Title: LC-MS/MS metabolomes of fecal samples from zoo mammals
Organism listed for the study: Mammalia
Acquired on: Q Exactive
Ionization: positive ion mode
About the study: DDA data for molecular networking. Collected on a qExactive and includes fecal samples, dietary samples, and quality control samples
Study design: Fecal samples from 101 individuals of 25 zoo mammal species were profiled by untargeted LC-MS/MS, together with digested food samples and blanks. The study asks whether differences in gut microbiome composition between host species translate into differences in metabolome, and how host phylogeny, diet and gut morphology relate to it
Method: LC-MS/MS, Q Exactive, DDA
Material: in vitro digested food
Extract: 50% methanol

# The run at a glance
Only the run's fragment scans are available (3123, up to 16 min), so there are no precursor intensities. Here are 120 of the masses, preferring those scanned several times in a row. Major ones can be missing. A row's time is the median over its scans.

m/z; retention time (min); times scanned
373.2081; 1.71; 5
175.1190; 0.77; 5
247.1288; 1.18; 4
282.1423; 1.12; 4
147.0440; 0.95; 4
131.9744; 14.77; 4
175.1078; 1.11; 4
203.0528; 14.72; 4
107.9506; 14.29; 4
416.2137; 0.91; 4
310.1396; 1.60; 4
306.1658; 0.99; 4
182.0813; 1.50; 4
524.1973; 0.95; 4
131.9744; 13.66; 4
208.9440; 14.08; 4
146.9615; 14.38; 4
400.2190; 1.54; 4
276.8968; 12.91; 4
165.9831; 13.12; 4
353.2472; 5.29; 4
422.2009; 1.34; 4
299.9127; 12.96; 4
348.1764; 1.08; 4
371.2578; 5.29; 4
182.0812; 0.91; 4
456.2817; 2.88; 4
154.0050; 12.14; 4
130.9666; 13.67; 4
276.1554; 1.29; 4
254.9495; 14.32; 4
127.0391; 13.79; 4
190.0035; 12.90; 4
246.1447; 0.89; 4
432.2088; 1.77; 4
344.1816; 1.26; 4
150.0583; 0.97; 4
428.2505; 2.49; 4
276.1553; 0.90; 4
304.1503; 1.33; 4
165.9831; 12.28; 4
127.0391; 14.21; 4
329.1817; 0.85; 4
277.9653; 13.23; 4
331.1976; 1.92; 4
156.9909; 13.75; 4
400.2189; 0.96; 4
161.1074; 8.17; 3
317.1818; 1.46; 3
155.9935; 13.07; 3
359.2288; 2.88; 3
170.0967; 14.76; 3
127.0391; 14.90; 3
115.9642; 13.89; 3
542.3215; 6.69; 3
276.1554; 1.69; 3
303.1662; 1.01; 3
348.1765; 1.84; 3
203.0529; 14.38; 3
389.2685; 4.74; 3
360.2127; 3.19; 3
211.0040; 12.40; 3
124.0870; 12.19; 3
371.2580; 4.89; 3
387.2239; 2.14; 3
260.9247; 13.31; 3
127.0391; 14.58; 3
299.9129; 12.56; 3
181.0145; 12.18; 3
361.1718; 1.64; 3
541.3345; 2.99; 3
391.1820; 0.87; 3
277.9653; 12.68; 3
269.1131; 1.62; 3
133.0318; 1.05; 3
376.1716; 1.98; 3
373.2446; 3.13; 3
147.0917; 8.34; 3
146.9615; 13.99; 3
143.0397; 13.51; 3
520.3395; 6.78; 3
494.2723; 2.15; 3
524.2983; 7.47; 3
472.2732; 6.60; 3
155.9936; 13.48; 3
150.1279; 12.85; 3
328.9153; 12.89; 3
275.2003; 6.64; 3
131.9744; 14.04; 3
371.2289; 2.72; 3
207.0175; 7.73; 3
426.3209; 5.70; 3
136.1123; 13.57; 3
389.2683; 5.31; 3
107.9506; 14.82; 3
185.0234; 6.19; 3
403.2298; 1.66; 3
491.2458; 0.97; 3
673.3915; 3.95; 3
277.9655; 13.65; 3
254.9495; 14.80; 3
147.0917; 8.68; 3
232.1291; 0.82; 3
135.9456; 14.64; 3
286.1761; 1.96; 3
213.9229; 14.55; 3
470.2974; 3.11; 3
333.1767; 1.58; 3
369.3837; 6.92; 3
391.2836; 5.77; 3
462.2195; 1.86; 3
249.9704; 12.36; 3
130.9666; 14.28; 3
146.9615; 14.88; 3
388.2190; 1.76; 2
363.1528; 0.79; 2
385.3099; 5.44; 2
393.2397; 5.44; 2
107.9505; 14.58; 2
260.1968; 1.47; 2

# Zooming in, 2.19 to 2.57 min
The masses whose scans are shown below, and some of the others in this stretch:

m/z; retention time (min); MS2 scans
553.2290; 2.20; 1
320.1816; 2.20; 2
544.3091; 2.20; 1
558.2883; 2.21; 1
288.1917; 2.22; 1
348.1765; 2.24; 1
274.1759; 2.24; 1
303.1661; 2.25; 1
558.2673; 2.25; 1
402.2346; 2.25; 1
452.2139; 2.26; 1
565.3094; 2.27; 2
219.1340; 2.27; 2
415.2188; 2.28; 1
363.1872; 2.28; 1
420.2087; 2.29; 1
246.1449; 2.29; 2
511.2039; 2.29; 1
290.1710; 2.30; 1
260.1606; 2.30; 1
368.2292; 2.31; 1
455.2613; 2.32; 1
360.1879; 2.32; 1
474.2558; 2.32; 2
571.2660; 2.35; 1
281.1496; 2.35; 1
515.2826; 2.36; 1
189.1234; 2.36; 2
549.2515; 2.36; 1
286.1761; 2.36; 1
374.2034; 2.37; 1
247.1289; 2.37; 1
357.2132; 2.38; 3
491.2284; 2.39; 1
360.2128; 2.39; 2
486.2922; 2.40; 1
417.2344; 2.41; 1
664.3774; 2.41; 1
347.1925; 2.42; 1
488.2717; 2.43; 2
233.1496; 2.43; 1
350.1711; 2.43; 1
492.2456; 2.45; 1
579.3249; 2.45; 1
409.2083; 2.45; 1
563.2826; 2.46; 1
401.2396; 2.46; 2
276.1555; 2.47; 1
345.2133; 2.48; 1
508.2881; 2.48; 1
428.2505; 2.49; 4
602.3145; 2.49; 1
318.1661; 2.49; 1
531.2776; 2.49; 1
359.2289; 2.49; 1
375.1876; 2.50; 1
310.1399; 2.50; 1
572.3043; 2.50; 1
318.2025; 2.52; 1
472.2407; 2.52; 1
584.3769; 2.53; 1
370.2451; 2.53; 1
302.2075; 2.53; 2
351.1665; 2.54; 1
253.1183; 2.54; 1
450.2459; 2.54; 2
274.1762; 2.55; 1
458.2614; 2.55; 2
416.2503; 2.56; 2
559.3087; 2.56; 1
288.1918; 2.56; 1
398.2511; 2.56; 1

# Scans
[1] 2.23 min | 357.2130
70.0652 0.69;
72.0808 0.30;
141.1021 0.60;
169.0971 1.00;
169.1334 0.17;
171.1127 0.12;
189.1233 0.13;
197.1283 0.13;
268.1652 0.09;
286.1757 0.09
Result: Ion C16H29N4O5+, likely [M+H]+ of C16H28N4O5; structure open. Estimated probability 0.99. Class: Polypeptides.
Candidates for C16H28N4O5 [M+H]+, with the chance of each:
19% CC(N)C(=O)N1CCCC1C(=O)NC(C(=O)NC(C)C(=O)O)C(C)C (in silico)
81% other
Peaks:
70.0652: C4H8N+
72.0808: C4H10N+
141.1021: C7H13N2O+
169.0971: C8H13N2O2+
169.1334: C9H17N2O+
171.1127: C8H15N2O2+
189.1233: C8H17N2O3+
197.1283: C10H17N2O2+
268.1652: C13H22N3O3+ loss of C3H7NO2
286.1757: C13H24N3O4+ loss of C3H5NO

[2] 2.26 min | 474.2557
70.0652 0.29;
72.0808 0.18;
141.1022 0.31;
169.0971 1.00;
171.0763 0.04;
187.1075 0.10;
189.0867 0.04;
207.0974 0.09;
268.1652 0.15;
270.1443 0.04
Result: Ion C20H36N5O8+, likely [M+H]+ of C20H35N5O8; structure open. Estimated probability 0.78.
Peaks:
70.0652: C4H8N+
72.0808: C4H10N+
141.1022: C7H13N2O+
169.0971: C8H13N2O2+
187.1075: C8H15N2O3+
189.0867: C7H13N2O4+
207.0974: C7H15N2O5+
268.1652: C13H22N3O3+
270.1443: C12H20N3O4+

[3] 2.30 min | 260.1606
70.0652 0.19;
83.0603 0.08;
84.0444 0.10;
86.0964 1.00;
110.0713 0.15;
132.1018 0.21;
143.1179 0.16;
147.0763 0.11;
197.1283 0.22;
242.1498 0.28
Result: Ion C11H22N3O4+, likely [M+H]+ of C11H21N3O4; structure open. Estimated probability 0.96. Class: Carboxylic acids and derivatives.
Candidates for C11H21N3O4 [M+H]+, with the chance of each:
13% Gln-Ile, CCC(C)C(NC(=O)C(N)CCC(N)=O)C(=O)O
4% Gln-Leu, CC(C)CC(NC(=O)C(N)CCC(N)=O)C(=O)O
83% other
Peaks:
70.0652: C4H8N+
83.0603: C4H7N2+
84.0444: C4H6NO+
86.0964: C5H12N+
110.0713: C5H8N3+
132.1018: C6H14NO2+
143.1179: C7H15N2O+
147.0763: C5H11N2O3+
197.1283: C10H17N2O2+ loss of CH5NO2
242.1498: C11H20N3O3+ loss of H2O

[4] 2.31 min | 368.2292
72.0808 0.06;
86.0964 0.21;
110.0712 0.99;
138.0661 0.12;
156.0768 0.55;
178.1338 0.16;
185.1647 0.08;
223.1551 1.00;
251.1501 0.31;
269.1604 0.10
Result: Tentatively CC(C)CC(NC(=O)C(N)Cc1cnc[nH]1)C(=O)NC(C(=O)O)C(C)C or a related isomer (C17H29N5O4, [M+H]+). Estimated probability 0.51.
Peaks:
72.0808: C4H10N+
86.0964: C5H12N+
110.0712: C5H8N3+
138.0661: C6H8N3O+
156.0768: C6H10N3O2+
178.1338: C10H16N3+
185.1647: C10H21N2O+
223.1551: C11H19N4O+
251.1501: C12H19N4O2+
269.1604: C12H21N4O3+ loss of C5H9NO

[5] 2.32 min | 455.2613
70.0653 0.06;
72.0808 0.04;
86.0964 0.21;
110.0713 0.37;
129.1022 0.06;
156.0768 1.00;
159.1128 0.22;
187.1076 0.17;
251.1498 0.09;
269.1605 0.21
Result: Ion C20H35N6O6+, likely [M+H]+ of C20H34N6O6; structure open. Estimated probability 1.00. Class: Polypeptides.
Candidates for C20H34N6O6 [M+H]+, with the chance of each:
7% CC(C)CC(NC(=O)C(NC(=O)C(N)CO)C(C)C)C(=O)NC(Cc1cnc[nH]1)C(=O)O (in silico)
6% CCC(C)C(NC(=O)C(NC(=O)C(N)CO)C(C)C)C(=O)NC(Cc1cnc[nH]1)C(=O)O (in silico)
87% other
Peaks:
70.0653: C4H8N+
72.0808: C4H10N+
86.0964: C5H12N+
110.0713: C5H8N3+
129.1022: C6H13N2O+
156.0768: C6H10N3O2+
159.1128: C7H15N2O2+
187.1076: C8H15N2O3+
269.1605: C12H21N4O3+

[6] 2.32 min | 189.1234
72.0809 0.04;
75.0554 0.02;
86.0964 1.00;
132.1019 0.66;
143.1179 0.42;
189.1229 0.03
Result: Ion C8H17N2O3+, likely [M+H]+ of C8H16N2O3; structure open. Estimated probability 0.98. Class: Carboxylic acids and derivatives.
Candidates for C8H16N2O3 [M+H]+, with the chance of each:
16% Gly-Ile, CCC(C)C(NC(=O)CN)C(=O)O
12% Gly-Leu, CC(C)CC(NC(=O)CN)C(=O)O
72% other
Peaks:
72.0809: C4H10N+
86.0964: C5H12N+
132.1019: C6H14NO2+ loss of C2H3NO
143.1179: C7H15N2O+ loss of CH2O2
189.1229: precursor

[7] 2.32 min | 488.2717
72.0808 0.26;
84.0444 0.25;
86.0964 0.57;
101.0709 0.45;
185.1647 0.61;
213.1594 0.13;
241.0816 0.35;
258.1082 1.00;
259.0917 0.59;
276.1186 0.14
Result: Ion C21H38N5O8+, likely [M+H]+ of C21H37N5O8; structure open. Estimated probability 0.98. Class: Polypeptides.
Peaks:
72.0808: C4H10N+
84.0444: C4H6NO+
86.0964: C5H12N+
101.0709: C4H9N2O+
185.1647: C10H21N2O+
213.1594: C11H21N2O2+
241.0816: C10H13N2O5+
258.1082: C10H16N3O5+
259.0917: C10H15N2O6+
276.1186: C10H18N3O6+

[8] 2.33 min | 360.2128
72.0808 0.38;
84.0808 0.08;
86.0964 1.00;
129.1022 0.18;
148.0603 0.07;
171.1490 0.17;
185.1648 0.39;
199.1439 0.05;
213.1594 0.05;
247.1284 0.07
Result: Ion C16H30N3O6+, likely [M+H]+ of C16H29N3O6; structure open. Estimated probability 0.96. Class: Polypeptides.
Candidates for C16H29N3O6 [M+H]+, with the chance of each:
6% Val-Ile-Glu, CCC(C)C(NC(=O)C(N)C(C)C)C(=O)NC(CCC(=O)O)C(=O)O
4% Leu-Val-Glu, CC(C)CC(N)C(=O)NC(C(=O)NC(CCC(=O)O)C(=O)O)C(C)C
4% Ile-Val-Glu, CCC(C)C(N)C(=O)NC(C(=O)NC(CCC(=O)O)C(=O)O)C(C)C
86% other
Peaks:
72.0808: C4H10N+
84.0808: C5H10N+
86.0964: C5H12N+
129.1022: C6H13N2O+
148.0603: C5H10NO4+
171.1490: C9H19N2O+
185.1648: C10H21N2O+
199.1439: C10H19N2O2+
213.1594: C11H21N2O2+
247.1284: C10H19N2O5+

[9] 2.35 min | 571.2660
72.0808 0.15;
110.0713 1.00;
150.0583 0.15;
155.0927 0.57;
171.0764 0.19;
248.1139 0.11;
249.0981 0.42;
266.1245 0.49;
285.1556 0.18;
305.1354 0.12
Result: Tentatively CSCCC(NC(=O)C(NC(=O)CNC(=O)C(CCC(N)=O)NC(=O)C(N)Cc1cnc[nH]1)C(C)C)C(=O)O or a related isomer (C23H38N8O7S, [M+H]+). Estimated probability 0.59. Class: Polypeptides.
Peaks:
72.0808: C4H10N+
110.0713: C5H8N3+
150.0583: C5H12NO2S+
155.0927: C6H11N4O+
171.0764: C7H11N2O3+
248.1139: C11H14N5O2+
249.0981: C11H13N4O3+
266.1245: C11H16N5O3+
285.1556: C12H21N4O4+

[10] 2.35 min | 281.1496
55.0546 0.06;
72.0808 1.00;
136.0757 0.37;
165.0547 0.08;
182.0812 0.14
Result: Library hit: Val-Tyr; C14H20N2O4; [M+H]+; CC(C)C(N)C(=O)NC(Cc1ccc(O)cc1)C(=O)O. Belongs to Organic acids and derivatives > Carboxylic acids and derivatives.
Peaks:
55.0546: C4H7+
72.0808: C4H10N+ valine immonium
136.0757: C8H10NO+ tyrosine immonium
165.0547: C9H9O3+
182.0812: C9H12NO3+ loss of C5H9NO

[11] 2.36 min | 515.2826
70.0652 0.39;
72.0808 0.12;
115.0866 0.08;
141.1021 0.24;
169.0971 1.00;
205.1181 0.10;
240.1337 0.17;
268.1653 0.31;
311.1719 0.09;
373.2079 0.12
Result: Ion formula probably C22H39N6O8+. Estimated probability 0.55.
Peaks:
70.0652: C4H8N+
72.0808: C4H10N+
115.0866: C5H11N2O+
141.1021: C7H13N2O+
169.0971: C8H13N2O2+
205.1181: C8H17N2O4+
240.1337: C11H18N3O3+
268.1653: C13H22N3O3+
311.1719: C14H23N4O4+
373.2079: C16H29N4O6+

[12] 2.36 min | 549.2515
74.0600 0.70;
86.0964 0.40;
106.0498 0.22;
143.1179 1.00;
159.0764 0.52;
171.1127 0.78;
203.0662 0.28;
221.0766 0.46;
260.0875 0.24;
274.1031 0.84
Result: Ion formula probably C21H37N6O11+. Estimated probability 0.55.
Candidates for C21H36N6O11 [M+H]+, with the chance of each:
19% CCC(C)C(NC(=O)CNC(=O)C(NC(=O)CN)C(C)O)C(=O)NC(CO)C(=O)NC(CC(=O)O)C(=O)O
81% other
Peaks:
74.0600: C3H8NO+
86.0964: C5H12N+
106.0498: C3H8NO3+
143.1179: C7H15N2O+
159.0764: C6H11N2O3+
171.1127: C8H15N2O2+
203.0662: C7H11N2O5+
221.0766: C7H13N2O6+
260.0875: C9H14N3O6+
274.1031: C10H16N3O6+

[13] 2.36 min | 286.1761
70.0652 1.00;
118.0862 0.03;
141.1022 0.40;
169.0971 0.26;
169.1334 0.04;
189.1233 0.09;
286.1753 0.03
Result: Tentatively Ala-Pro-Val, CC(N)C(=O)N1CCCC1C(=O)NC(C(=O)O)C(C)C or a related isomer (C13H23N3O4, [M+H]+). Estimated probability 0.63.
Peaks:
70.0652: C4H8N+
141.1022: C7H13N2O+
169.0971: C8H13N2O2+
169.1334: C9H17N2O+
189.1233: C8H17N2O3+ loss of C5H7NO
286.1753: precursor

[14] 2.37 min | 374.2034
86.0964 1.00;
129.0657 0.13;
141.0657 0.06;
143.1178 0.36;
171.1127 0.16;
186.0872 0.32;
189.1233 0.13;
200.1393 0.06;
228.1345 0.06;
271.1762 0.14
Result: Ion C15H28N5O6+, likely [M+H]+ of C15H27N5O6; structure open. Estimated probability 0.99. Class: Polypeptides.
Peaks:
86.0964: C5H12N+
129.0657: C5H9N2O2+
141.0657: C6H9N2O2+
143.1178: C7H15N2O+
171.1127: C8H15N2O2+
186.0872: C7H12N3O3+
189.1233: C8H17N2O3+
200.1393: C9H18N3O2+
228.1345: C10H18N3O3+
271.1762: C12H23N4O3+

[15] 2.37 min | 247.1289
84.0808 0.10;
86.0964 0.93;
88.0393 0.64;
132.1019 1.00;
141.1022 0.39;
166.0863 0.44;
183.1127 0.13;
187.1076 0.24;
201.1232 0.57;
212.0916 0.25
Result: C10H18N2O5, seen as [M+H]+. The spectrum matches aspartylleucine, CC(C)CC(NC(=O)C(N)CC(=O)O)C(=O)O (MSI level 2). No standard was run, so an isomer is possible. Class: Carboxylic acids and derivatives.
Peaks:
84.0808: C5H10N+
86.0964: C5H12N+
88.0393: C3H6NO2+
132.1019: C6H14NO2+
141.1022: C7H13N2O+
166.0863: C9H12NO2+
183.1127: C9H15N2O2+ loss of CH2O2 + H2O
187.1076: C8H15N2O3+ loss of C2H4O2
201.1232: C9H17N2O3+ loss of CH2O2
212.0916: C10H14NO4+ loss of H2O + NH3

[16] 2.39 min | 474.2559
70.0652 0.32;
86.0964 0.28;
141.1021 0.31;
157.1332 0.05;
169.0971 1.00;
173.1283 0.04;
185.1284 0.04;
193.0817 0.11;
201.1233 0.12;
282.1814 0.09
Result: Ion C20H36N5O8+, likely [M+H]+ of C20H35N5O8; structure open. This scan alone may not settle the call. Estimated probability 0.72.
Peaks:
70.0652: C4H8N+
86.0964: C5H12N+
141.1021: C7H13N2O+
157.1332: C8H17N2O+
169.0971: C8H13N2O2+
173.1283: C8H17N2O2+
193.0817: C6H13N2O5+
201.1233: C9H17N2O3+
282.1814: C14H24N3O3+

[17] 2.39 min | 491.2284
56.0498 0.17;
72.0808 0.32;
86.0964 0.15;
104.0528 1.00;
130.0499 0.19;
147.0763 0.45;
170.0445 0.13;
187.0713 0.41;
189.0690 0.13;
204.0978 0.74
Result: Ion C19H35N6O7S+, likely [M+H]+ of C19H34N6O7S; structure open. Estimated probability 0.90. Class: Polypeptides.
Candidates for C19H34N6O7S [M+H]+, with the chance of each:
12% CSCCC(NC(=O)CNC(=O)C(N)C(C)C)C(=O)NCC(=O)NC(CCC(N)=O)C(=O)O
7% CSCCC(NC(=O)C(NC(=O)CN)C(C)C)C(=O)NCC(=O)NC(CCC(N)=O)C(=O)O (in silico)
81% other
Peaks:
56.0498: C3H6N+
72.0808: C4H10N+
86.0964: C5H12N+
104.0528: C4H10NS+
130.0499: C5H8NO3+
147.0763: C5H11N2O3+
170.0445: C7H8NO4+
187.0713: C7H11N2O4+
204.0978: C7H14N3O4+

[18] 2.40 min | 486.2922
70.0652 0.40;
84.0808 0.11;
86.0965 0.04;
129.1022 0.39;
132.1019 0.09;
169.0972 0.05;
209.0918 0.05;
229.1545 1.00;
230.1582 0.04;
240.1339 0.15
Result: The ion is C22H40N5O7+. Estimated probability 0.99.
Peaks:
70.0652: C4H8N+
84.0808: C5H10N+
129.1022: C6H13N2O+
132.1019: C6H14NO2+
169.0972: C8H13N2O2+
209.0918: C10H13N2O3+
229.1545: C11H21N2O3+
240.1339: C11H18N3O3+

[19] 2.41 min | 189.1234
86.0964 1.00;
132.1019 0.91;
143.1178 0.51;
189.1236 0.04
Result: Ion C8H17N2O3+, likely [M+H]+ of C8H16N2O3; structure open. Estimated probability 0.98. Class: Carboxylic acids and derivatives.
Candidates for C8H16N2O3 [M+H]+, with the chance of each:
16% Gly-Ile, CCC(C)C(NC(=O)CN)C(=O)O
12% Gly-Leu, CC(C)CC(NC(=O)CN)C(=O)O
72% other
Peaks:
86.0964: C5H12N+
132.1019: C6H14NO2+ loss of C2H3NO
143.1178: C7H15N2O+ loss of CH2O2
189.1236: precursor

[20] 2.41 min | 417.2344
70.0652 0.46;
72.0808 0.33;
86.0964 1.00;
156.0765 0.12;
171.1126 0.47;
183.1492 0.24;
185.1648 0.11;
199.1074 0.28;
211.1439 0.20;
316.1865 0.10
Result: Ion C18H33N4O7+, likely [M+H]+ of C18H32N4O7; structure open. Estimated probability 0.93.
Peaks:
70.0652: C4H8N+
72.0808: C4H10N+
86.0964: C5H12N+
156.0765: C6H10N3O2+
171.1126: C8H15N2O2+
183.1492: C10H19N2O+
185.1648: C10H21N2O+
199.1074: C9H15N2O3+
211.1439: C11H19N2O2+
316.1865: C14H26N3O5+

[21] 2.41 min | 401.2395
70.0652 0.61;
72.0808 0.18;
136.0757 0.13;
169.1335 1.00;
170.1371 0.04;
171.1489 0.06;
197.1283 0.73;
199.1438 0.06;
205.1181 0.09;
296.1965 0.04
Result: Ion C18H33N4O6+, likely [M+H]+ of C18H32N4O6; structure open. Estimated probability 0.96. Class: Polypeptides.
Candidates for C18H32N4O6 [M+H]+, with the chance of each:
9% CC(C)C(NC(=O)C1CCCN1)C(=O)NC(C(=O)NC(CO)C(=O)O)C(C)C (in silico)
3% CC(C)C(NC(=O)C(CO)NC(=O)C(NC(=O)C1CCCN1)C(C)C)C(=O)O (in silico)
88% other
Peaks:
70.0652: C4H8N+
72.0808: C4H10N+
136.0757: C8H10NO+
169.1335: C9H17N2O+
171.1489: C9H19N2O+
197.1283: C10H17N2O2+
199.1438: C10H19N2O2+
205.1181: C8H17N2O4+
296.1965: C15H26N3O3+

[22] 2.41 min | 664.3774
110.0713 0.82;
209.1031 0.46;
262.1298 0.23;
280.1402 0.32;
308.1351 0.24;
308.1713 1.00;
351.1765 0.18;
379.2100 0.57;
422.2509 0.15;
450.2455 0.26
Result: Ion formula probably C30H50N9O8+. Estimated probability 0.71.
Peaks:
110.0713: C5H8N3+
209.1031: C9H13N4O2+
262.1298: C12H16N5O2+
280.1402: C12H18N5O3+
308.1351: C13H18N5O4+
308.1713: C14H22N5O3+
379.2100: C19H29N3O5+•
422.2509: C19H32N7O4+
450.2455: C20H32N7O5+

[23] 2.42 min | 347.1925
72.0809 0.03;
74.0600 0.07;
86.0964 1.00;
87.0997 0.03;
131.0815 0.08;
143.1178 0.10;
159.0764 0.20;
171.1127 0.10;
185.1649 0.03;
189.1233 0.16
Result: Ion C14H27N4O6+, likely [M+H]+ of C14H26N4O6; structure open. Estimated probability 0.97. Class: Polypeptides.
Peaks:
74.0600: C3H8NO+
86.0964: C5H12N+
131.0815: C5H11N2O2+
143.1178: C7H15N2O+
159.0764: C6H11N2O3+
171.1127: C8H15N2O2+
189.1233: C8H17N2O3+

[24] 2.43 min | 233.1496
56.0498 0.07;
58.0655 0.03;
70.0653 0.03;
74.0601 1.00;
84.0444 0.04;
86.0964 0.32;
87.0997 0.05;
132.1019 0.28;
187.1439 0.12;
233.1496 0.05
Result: Ion C10H21N2O4+, likely [M+H]+ of C10H20N2O4; structure open. Estimated probability 0.99. Class: Carboxylic acids and derivatives.
Peaks:
56.0498: C3H6N+
74.0601: C3H8NO+
86.0964: C5H12N+
132.1019: C6H14NO2+
187.1439: C9H19N2O2+ loss of CH2O2
233.1496: precursor

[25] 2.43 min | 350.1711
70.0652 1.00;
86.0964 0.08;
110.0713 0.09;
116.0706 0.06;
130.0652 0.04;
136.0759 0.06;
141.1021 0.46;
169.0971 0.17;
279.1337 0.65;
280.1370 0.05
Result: Likely Ala-Pro-Tyr, CC(N)C(=O)N1CCCC1C(=O)NC(Cc1ccc(O)cc1)C(=O)O or a close isomer (C17H23N3O5, [M+H]+). Estimated probability 0.73.
Peaks:
70.0652: C4H8N+
86.0964: C5H12N+
110.0713: C5H8N3+
116.0706: C5H10NO2+
136.0759: C8H10NO+
141.1021: C7H13N2O+
169.0971: C8H13N2O2+
279.1337: C14H19N2O4+ loss of C3H5NO

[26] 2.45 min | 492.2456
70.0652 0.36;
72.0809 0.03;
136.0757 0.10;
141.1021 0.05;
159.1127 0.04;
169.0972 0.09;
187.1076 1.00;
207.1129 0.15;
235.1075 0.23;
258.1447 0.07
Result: Ion formula probably C23H34N5O7+. Estimated probability 0.74.
Peaks:
70.0652: C4H8N+
136.0757: C8H10NO+
141.1021: C7H13N2O+
159.1127: C7H15N2O2+
169.0972: C8H13N2O2+
187.1076: C8H15N2O3+
207.1129: C11H15N2O2+
235.1075: C12H15N2O3+
258.1447: C11H20N3O4+

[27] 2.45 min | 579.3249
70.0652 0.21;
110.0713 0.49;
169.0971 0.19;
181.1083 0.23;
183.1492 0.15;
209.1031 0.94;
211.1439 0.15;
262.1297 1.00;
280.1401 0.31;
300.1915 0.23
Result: Ion formula probably C26H43N8O7+. Estimated probability 0.53.
Peaks:
70.0652: C4H8N+
110.0713: C5H8N3+
169.0971: C8H13N2O2+
181.1083: C8H13N4O+
183.1492: C10H19N2O+
209.1031: C9H13N4O2+
211.1439: C11H19N2O2+
262.1297: C12H16N5O2+
280.1401: C12H18N5O3+
300.1915: C14H26N3O4+

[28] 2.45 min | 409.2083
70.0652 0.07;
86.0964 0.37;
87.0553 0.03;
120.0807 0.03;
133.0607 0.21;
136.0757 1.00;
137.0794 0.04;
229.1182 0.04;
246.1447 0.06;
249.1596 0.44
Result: Tentatively Leu-Tyr-Asn, CC(C)CC(N)C(=O)NC(Cc1ccc(O)cc1)C(=O)NC(CC(N)=O)C(=O)O or a related isomer (C19H28N4O6, [M+H]+). Estimated probability 0.52. Class: Polypeptides.
Peaks:
70.0652: C4H8N+
86.0964: C5H12N+
133.0607: C4H9N2O3+
136.0757: C8H10NO+
229.1182: C10H17N2O4+
246.1447: C10H20N3O4+
249.1596: C14H21N2O2+

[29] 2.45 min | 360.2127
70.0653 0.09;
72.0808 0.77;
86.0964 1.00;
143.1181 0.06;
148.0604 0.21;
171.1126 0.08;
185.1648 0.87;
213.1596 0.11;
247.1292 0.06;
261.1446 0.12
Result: Ion C16H30N3O6+, likely [M+H]+ of C16H29N3O6; structure open. Estimated probability 0.97. Class: Polypeptides.
Candidates for C16H29N3O6 [M+H]+, with the chance of each:
48% Ile-Val-Glu, CCC(C)C(N)C(=O)NC(C(=O)NC(CCC(=O)O)C(=O)O)C(C)C
6% Leu-Val-Glu, CC(C)CC(N)C(=O)NC(C(=O)NC(CCC(=O)O)C(=O)O)C(C)C
4% Val-Ile-Glu, CCC(C)C(NC(=O)C(N)C(C)C)C(=O)NC(CCC(=O)O)C(=O)O
42% other
Peaks:
70.0653: C4H8N+
72.0808: C4H10N+
86.0964: C5H12N+
143.1181: C7H15N2O+
148.0604: C5H10NO4+
171.1126: C8H15N2O2+
185.1648: C10H21N2O+
213.1596: C11H21N2O2+
247.1292: C10H19N2O5+
261.1446: C11H21N2O5+ loss of C5H9NO

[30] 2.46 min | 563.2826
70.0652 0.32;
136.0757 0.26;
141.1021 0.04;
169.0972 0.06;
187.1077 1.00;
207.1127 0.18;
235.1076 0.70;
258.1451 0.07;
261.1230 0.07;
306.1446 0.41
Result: Ion formula probably C26H39N6O8+. Estimated probability 0.69.
Peaks:
70.0652: C4H8N+
136.0757: C8H10NO+
141.1021: C7H13N2O+
169.0972: C8H13N2O2+
187.1077: C8H15N2O3+
207.1127: C11H15N2O2+
235.1076: C12H15N2O3+
258.1451: C11H20N3O4+
261.1230: C14H17N2O3+
306.1446: C15H20N3O4+

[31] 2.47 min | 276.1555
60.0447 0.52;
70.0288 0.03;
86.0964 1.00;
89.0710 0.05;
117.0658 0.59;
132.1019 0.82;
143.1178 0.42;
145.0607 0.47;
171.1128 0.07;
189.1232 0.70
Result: Ion C11H22N3O5+, likely [M+H]+ of C11H21N3O5; structure open. Estimated probability 1.00. Class: Carboxylic acids and derivatives.
Candidates for C11H21N3O5 [M+H]+, with the chance of each:
45% Ser-Gly-Leu, CC(C)CC(NC(=O)CNC(=O)C(N)CO)C(=O)O
5% Ser-Gly-Ile, CCC(C)C(NC(=O)CNC(=O)C(N)CO)C(=O)O
50% other
Peaks:
60.0447: C2H6NO+
86.0964: C5H12N+
89.0710: C3H9N2O+
117.0658: C4H9N2O2+
132.1019: C6H14NO2+
143.1178: C7H15N2O+
145.0607: C5H9N2O3+
171.1128: C8H15N2O2+
189.1232: C8H17N2O3+ loss of C3H5NO2

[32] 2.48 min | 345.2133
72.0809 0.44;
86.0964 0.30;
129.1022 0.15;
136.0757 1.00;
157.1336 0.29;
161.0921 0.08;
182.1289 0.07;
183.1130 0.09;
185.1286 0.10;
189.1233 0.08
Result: Ion C15H29N4O5+, likely [M+H]+ of C15H28N4O5; structure open. Estimated probability 0.95.
Peaks:
72.0809: C4H10N+
86.0964: C5H12N+
129.1022: C6H13N2O+
136.0757: C8H10NO+
157.1336: C8H17N2O+
161.0921: C6H13N2O3+
182.1289: C9H16N3O+
183.1130: C9H15N2O2+
185.1286: C9H17N2O2+
189.1233: C8H17N2O3+

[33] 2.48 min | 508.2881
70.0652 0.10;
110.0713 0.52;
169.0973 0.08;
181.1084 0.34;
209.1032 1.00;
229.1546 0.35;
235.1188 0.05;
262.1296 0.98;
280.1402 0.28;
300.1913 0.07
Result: Fragments with one fitting formula: 169.0973 C8H13N2O2+, 110.0713 C5H8N3+, 70.0652 C4H8N+.

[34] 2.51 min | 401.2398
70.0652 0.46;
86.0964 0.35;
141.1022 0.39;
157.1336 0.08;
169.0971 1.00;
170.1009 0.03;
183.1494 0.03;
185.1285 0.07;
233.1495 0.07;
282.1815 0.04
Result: Ion C18H33N4O6+, likely [M+H]+ of C18H32N4O6; structure open. Estimated probability 0.98. Class: Polypeptides.
Candidates for C18H32N4O6 [M+H]+, with the chance of each:
12% CC(C)CC(NC(=O)C1CCCN1C(=O)C(C)N)C(=O)NC(C(=O)O)C(C)O (in silico)
88% other
Peaks:
70.0652: C4H8N+
86.0964: C5H12N+
141.1022: C7H13N2O+
157.1336: C8H17N2O+
169.0971: C8H13N2O2+
185.1285: C9H17N2O2+
233.1495: C10H21N2O4+
282.1815: C14H24N3O3+

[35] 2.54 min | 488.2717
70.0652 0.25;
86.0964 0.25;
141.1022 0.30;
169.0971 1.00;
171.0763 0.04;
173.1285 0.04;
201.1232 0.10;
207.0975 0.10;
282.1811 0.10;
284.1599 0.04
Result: Ion C21H38N5O8+, likely [M+H]+ of C21H37N5O8; structure open. This scan alone may not settle the call. Estimated probability 0.93.
Peaks:
70.0652: C4H8N+
86.0964: C5H12N+
141.1022: C7H13N2O+
169.0971: C8H13N2O2+
171.0763: C7H11N2O3+
173.1285: C8H17N2O2+
201.1232: C9H17N2O3+
207.0975: C7H15N2O5+
282.1811: C14H24N3O3+
284.1599: C13H22N3O4+

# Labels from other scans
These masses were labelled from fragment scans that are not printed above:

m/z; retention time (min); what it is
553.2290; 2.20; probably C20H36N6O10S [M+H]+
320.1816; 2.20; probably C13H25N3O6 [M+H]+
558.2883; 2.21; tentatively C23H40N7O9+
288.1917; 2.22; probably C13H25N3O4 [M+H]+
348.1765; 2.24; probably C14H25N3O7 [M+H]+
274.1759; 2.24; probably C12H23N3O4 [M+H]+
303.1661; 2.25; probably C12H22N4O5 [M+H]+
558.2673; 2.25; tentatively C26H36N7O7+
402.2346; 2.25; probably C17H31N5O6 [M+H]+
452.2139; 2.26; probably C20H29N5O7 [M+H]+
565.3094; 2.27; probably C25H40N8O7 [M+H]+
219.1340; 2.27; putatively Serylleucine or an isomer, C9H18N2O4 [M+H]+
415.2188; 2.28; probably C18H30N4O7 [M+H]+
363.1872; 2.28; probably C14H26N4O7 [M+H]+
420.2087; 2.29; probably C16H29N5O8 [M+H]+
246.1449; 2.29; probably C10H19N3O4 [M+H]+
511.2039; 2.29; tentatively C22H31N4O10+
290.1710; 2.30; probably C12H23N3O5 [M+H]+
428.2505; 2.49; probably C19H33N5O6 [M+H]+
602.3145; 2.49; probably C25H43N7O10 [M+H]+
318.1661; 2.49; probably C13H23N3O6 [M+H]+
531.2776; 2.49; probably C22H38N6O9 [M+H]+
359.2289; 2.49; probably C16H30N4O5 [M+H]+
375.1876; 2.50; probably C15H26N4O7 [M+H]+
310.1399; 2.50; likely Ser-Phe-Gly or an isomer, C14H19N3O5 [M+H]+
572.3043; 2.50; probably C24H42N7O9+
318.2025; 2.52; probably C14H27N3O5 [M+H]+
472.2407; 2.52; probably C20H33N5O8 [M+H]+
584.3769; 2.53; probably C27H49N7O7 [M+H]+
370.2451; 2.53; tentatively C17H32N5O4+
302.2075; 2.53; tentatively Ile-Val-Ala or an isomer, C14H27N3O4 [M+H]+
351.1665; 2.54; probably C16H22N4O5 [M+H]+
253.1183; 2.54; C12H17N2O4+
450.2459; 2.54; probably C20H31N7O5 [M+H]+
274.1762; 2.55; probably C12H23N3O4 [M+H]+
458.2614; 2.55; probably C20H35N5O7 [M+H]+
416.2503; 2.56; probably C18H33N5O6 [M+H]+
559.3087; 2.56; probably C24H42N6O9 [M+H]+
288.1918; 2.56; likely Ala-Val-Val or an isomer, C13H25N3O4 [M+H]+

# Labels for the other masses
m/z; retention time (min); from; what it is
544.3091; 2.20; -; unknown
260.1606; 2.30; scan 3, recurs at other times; probably C11H21N3O4 [M+H]+ (perhaps background, or a peak's tail)
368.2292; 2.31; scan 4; tentatively CC(C)CC(NC(=O)C(N)Cc1cnc[nH]1)C(=O)NC(C(=O)O)C(C)C or an isomer, C17H29N5O4 [M+H]+
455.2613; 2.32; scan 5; probably C20H34N6O6 [M+H]+
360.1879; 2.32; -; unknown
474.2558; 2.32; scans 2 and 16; probably C20H35N5O8 [M+H]+
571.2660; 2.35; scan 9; tentatively CSCCC(NC(=O)C(NC(=O)CNC(=O)C(CCC(N)=O)NC(=O)C(N)Cc1cnc[nH]1)C(C)C)C(=O)O or an isomer, C23H38N8O7S [M+H]+
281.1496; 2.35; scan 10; putatively Val-Tyr, C14H20N2O4 [M+H]+
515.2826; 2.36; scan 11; tentatively C22H39N6O8+
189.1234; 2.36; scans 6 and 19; probably C8H16N2O3 [M+H]+
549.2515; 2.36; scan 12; tentatively C21H37N6O11+
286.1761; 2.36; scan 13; tentatively Ala-Pro-Val or an isomer, C13H23N3O4 [M+H]+
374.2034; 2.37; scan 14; probably C15H27N5O6 [M+H]+
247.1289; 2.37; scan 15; putatively aspartylleucine or an isomer, C10H18N2O5 [M+H]+
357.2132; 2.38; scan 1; probably C16H28N4O5 [M+H]+
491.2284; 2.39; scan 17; probably C19H34N6O7S [M+H]+
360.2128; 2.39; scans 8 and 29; probably C16H29N3O6 [M+H]+
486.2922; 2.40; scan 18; C22H40N5O7+
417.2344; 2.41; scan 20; probably C18H32N4O7 [M+H]+
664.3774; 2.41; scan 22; tentatively C30H50N9O8+
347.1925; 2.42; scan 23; probably C14H26N4O6 [M+H]+
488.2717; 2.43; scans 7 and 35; probably C21H37N5O8 [M+H]+
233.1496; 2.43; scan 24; probably C10H20N2O4 [M+H]+
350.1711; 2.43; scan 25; likely Ala-Pro-Tyr or an isomer, C17H23N3O5 [M+H]+
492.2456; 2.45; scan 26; tentatively C23H34N5O7+
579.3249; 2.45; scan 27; tentatively C26H43N8O7+
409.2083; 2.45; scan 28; tentatively Leu-Tyr-Asn or an isomer, C19H28N4O6 [M+H]+
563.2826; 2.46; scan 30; tentatively C26H39N6O8+
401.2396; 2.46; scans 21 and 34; probably C18H32N4O6 [M+H]+
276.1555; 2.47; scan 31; probably C11H21N3O5 [M+H]+
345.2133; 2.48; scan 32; probably C15H28N4O5 [M+H]+
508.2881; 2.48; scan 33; unknown
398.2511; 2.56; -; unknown